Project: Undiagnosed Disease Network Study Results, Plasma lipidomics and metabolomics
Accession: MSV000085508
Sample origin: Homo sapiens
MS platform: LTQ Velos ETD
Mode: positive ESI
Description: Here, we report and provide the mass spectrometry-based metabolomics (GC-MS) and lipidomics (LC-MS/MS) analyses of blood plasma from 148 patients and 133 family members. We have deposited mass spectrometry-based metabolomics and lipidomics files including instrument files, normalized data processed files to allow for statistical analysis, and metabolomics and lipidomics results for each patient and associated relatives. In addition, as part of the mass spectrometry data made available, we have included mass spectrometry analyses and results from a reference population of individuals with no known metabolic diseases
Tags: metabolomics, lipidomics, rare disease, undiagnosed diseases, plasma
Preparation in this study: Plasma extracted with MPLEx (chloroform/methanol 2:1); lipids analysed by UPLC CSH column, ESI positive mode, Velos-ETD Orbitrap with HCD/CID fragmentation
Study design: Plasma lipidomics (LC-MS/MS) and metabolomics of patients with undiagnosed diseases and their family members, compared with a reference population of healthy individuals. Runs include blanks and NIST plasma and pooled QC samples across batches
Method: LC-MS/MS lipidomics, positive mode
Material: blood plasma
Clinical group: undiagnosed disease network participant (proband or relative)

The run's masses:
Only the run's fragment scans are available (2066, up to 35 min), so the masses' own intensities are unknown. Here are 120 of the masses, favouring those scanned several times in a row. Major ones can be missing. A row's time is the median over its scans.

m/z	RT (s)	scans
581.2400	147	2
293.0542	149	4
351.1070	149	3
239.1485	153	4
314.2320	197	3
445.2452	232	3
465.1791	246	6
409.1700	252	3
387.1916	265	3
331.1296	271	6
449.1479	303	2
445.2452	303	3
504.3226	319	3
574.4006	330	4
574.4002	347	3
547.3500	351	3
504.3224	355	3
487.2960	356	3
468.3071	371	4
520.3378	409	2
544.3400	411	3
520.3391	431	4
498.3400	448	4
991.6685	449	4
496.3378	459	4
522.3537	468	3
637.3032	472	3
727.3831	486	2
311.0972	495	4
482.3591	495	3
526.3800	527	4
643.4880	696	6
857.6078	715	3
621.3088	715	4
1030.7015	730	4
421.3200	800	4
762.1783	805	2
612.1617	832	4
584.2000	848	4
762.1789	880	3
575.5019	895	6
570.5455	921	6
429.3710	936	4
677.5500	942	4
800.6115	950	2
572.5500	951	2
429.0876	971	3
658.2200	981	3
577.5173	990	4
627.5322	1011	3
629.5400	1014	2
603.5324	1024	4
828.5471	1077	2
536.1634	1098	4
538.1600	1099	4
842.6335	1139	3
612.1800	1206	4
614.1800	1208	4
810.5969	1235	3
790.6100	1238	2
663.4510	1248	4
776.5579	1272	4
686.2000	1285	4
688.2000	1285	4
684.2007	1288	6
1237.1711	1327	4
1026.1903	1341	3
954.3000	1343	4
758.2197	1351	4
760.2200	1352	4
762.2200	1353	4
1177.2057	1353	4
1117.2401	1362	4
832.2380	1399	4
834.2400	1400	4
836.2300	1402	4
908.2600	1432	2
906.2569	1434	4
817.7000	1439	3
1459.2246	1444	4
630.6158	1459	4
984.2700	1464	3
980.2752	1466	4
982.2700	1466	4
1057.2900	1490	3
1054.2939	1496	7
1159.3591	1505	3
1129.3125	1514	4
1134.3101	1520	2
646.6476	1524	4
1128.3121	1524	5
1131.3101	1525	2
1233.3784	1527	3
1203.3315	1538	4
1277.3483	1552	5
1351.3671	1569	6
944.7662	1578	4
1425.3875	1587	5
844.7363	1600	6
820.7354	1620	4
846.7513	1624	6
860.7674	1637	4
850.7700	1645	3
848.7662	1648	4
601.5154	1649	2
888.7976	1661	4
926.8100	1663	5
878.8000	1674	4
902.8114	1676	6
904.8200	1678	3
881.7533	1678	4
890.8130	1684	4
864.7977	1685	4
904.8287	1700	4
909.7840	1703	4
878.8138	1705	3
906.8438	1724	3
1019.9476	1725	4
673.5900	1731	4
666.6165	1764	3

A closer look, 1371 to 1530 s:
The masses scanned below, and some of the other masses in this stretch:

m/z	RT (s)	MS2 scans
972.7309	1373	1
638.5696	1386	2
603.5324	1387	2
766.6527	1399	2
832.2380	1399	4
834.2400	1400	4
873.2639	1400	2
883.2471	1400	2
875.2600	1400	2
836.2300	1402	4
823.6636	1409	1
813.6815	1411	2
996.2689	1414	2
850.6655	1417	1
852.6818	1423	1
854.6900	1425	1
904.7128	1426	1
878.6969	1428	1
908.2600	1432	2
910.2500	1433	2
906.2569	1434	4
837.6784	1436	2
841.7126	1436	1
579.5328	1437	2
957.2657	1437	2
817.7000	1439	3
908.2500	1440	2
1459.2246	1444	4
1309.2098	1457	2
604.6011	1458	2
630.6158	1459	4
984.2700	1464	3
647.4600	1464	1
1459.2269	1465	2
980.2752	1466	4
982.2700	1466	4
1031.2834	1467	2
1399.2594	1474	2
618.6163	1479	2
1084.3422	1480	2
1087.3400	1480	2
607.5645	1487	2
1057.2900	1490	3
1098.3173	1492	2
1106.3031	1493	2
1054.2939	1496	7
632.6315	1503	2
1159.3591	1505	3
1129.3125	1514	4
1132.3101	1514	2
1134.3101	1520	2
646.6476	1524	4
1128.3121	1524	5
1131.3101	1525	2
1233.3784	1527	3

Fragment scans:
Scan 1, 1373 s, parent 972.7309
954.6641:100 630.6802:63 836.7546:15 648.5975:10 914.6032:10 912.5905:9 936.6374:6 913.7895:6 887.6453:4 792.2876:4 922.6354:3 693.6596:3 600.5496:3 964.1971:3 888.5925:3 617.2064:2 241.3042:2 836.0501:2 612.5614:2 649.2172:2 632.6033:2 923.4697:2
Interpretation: The ion is C54H102NO13+. This scan alone may not settle the call.

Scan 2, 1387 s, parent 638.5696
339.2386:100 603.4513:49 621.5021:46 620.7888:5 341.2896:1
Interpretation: Best ion formula, uncertain: C39H76NO5+. Estimated probability 0.81. Likely class: Glycerolipids. This scan alone may not settle the call.
Peak assignments:
  339.2386 = C19H33NO4+•

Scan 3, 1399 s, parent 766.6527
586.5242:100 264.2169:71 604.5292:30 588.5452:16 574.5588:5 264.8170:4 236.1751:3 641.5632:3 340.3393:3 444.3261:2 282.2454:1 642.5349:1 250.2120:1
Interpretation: Best ion formula, uncertain: C46H88NO7+. This scan alone may not settle the call. Estimated probability 0.78.
Peak assignments:
  264.2169 = C13H30NO4+
  588.5452 = C39H72O3+•
  604.5292 = C38H70NO4+

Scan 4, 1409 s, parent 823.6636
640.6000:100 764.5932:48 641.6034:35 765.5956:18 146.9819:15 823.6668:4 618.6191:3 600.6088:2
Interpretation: Ion C46H93N2NaO6P+, likely [M+Na]+ of C46H93N2O6P; structure open. Estimated probability 0.90. Likely class: Sphingolipids.
Peak assignments:
  146.9819 = C2H5NaO4P+
  764.5932 = C43H84NNaO6P+
  823.6668 = precursor

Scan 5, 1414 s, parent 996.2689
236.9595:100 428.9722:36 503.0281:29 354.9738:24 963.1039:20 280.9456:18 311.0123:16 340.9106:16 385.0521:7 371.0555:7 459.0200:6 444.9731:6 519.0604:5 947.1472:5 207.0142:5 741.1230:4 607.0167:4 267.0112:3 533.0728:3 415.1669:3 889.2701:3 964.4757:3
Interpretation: Reads as siloxane background ion. This scan alone may not settle the call. Estimated probability 0.93.

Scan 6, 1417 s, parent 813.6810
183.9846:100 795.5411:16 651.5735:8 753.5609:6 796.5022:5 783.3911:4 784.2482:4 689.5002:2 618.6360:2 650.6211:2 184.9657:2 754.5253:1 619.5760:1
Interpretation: Best ion formula, uncertain: C47H94N2O6P+. This scan alone may not settle the call. Much of the strong signal is not assigned to this ion.

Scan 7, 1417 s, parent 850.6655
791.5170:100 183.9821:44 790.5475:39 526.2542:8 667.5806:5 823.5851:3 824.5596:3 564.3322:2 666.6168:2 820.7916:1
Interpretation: Best ion formula, uncertain: C50H93NO7P+. Much of the strong signal is not assigned to this ion.

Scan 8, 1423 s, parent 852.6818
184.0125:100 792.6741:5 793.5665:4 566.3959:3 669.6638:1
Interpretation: Best ion formula, uncertain: C50H95NO7P+. This scan alone may not settle the call. Estimated probability 0.71.

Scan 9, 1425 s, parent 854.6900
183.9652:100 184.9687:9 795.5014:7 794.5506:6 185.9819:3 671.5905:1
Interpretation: Best ion formula, uncertain: C50H95NO7P+. What was isolated is the M+2 isotope of that ion.

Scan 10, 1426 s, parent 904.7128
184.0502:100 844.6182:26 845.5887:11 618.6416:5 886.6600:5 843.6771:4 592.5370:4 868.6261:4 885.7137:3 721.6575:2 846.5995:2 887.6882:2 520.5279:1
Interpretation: Best ion formula, uncertain: C54H99NO7P+. This scan alone may not settle the call. Estimated probability 0.71.

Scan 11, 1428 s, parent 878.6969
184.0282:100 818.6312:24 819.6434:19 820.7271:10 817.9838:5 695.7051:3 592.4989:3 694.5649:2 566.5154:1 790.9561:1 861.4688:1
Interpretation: Best ion formula, uncertain: C52H97NO7P+. This scan alone may not settle the call. Estimated probability 0.70.
Peak assignments:
  184.0282 = C8H9O3P+•

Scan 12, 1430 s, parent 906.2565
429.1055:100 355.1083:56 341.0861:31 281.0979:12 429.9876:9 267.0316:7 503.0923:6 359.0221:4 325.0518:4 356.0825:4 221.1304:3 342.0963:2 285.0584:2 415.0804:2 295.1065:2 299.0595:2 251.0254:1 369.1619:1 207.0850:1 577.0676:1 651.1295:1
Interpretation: Reads as siloxane background ion. This scan alone may not settle the call. Estimated probability 0.93.

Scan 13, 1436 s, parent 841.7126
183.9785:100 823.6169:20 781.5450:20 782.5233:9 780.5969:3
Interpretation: A weak lead: SM 44:1;O3, C49H99N2O7P, [M+H-H2O]+. Estimated probability 0.53.

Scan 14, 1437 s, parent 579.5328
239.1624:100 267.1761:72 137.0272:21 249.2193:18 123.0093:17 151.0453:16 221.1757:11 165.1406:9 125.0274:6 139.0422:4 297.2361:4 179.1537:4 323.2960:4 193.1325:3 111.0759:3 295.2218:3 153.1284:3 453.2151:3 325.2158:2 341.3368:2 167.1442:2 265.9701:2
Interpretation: The ion is C37H71O4+. This scan alone may not settle the call.

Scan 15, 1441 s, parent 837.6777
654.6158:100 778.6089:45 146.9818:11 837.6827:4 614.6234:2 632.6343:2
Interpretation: Likely the lipid SM 42:1;O2 (C47H95N2O6P, [M+Na]+). Estimated probability 0.83.
Peak assignments:
  146.9818 = C2H5NaO4P+
  778.6089 = C44H86NNaO6P+
  837.6827 = precursor

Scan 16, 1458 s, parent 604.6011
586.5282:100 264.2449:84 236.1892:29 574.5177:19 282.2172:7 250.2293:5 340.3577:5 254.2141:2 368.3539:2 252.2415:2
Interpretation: The ion is C40H78NO2+. This scan alone may not settle the call. Much of the strong signal is not assigned to this ion.

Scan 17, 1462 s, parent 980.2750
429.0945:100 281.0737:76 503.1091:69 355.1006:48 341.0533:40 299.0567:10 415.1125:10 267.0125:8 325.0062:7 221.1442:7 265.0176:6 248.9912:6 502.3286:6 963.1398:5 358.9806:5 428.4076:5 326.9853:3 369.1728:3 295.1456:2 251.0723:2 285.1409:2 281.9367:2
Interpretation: Reads as siloxane background ion. This scan alone may not settle the call. Estimated probability 0.93.

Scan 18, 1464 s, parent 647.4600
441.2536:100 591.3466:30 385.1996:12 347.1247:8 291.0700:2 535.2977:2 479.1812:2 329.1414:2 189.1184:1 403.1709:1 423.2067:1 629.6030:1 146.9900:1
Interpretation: Best ion formula, uncertain: C42H64O3P+. This scan alone may not settle the call. Estimated probability 0.61.
Peak assignments:
  441.2536 = C27H38O3P+
Structure candidates for C42H63O3P [M+H]+, most likely first:
  Irgafos 168, CC(C)(C)c1ccc(OP(Oc2ccc(C(C)(C)C)cc2C(C)(C)C)Oc2ccc(C(C)(C)C)cc2C(C)(C)C)c(C(C)(C)C)c1: 0.31
  something else: 0.69

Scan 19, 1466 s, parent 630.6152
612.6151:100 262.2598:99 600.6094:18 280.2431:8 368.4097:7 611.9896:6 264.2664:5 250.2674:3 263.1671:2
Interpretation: The ion is C42H80NO2+. This scan alone may not settle the call. Much of the strong signal is not assigned to this ion.

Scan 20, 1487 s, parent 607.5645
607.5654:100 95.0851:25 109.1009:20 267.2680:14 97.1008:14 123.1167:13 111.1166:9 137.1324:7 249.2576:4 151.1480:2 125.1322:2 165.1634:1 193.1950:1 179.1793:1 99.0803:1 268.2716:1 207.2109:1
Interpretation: The ion is C39H75O4+. Estimated probability 1.00. Likely class: Glycerolipids.
Peak assignments:
  95.0851 = C7H11+
  97.1008 = C7H13+
  109.1009 = C8H13+
  111.1166 = C8H15+
  123.1167 = C9H15+
  125.1322 = C9H17+
  137.1324 = C10H17+
  151.1480 = C11H19+
  165.1634 = C12H21+
  193.1950 = C14H25+
  249.2576 = C18H33+
  267.2680 = C18H35O+
  607.5654 = precursor

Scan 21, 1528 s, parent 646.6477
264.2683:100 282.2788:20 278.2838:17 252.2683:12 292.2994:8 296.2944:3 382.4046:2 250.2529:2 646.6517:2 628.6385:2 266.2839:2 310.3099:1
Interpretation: Cer 18:1;O2/25:0, C43H85NO3, [M+H-H2O]+; ceramide by its class-specific fragments.
Peak assignments:
  252.2683 = C17H34N+
  264.2683 = C18H34N+
  278.2838 = C19H36N+
  282.2788 = C18H36NO+
  292.2994 = C20H38N+
  646.6517 = precursor

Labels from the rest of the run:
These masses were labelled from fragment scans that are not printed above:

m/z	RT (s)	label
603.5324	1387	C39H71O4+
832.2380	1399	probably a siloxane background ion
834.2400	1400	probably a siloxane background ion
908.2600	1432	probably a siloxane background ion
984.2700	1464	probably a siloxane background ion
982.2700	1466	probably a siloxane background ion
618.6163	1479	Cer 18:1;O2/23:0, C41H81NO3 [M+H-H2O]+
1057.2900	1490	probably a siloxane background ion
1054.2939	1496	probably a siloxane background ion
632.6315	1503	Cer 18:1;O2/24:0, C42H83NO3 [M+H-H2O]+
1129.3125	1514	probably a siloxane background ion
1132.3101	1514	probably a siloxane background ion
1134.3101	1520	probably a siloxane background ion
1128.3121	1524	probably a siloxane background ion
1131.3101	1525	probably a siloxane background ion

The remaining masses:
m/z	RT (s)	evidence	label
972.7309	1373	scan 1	probably C54H102NO13+
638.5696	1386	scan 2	tentatively C39H76NO5+
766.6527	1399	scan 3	tentatively C46H88NO7+
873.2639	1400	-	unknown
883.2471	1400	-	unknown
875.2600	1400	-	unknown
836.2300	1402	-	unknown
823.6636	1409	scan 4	probably C46H93N2O6P [M+Na]+
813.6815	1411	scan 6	tentatively C47H94N2O6P+ (the spectrum may be mixed)
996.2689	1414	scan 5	probably a siloxane background ion
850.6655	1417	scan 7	tentatively C50H93NO7P+ (the spectrum may be mixed)
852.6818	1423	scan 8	tentatively C50H95NO7P+
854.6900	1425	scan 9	perhaps an isotope peak of C50H95NO7P+
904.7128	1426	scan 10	tentatively C54H99NO7P+
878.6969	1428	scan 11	tentatively C52H97NO7P+
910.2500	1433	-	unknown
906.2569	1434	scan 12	probably a siloxane background ion
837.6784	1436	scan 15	likely SM 42:1;O2, C47H95N2O6P [M+Na]+
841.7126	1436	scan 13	tentatively SM 44:1;O3, C49H99N2O7P [M+H-H2O]+
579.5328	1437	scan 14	probably C37H71O4+
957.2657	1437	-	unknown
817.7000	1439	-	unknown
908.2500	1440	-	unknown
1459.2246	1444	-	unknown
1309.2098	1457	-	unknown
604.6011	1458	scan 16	probably C40H78NO2+ (the spectrum may be mixed)
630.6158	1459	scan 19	probably C42H80NO2+ (the spectrum may be mixed)
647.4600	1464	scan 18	tentatively C42H64O3P+
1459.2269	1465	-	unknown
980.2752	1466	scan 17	probably a siloxane background ion
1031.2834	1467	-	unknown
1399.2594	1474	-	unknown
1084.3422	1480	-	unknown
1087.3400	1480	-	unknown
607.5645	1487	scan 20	C39H75O4+
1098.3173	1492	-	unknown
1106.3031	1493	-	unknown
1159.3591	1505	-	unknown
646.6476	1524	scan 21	Cer 18:1;O2/25:0, C43H85NO3 [M+H-H2O]+
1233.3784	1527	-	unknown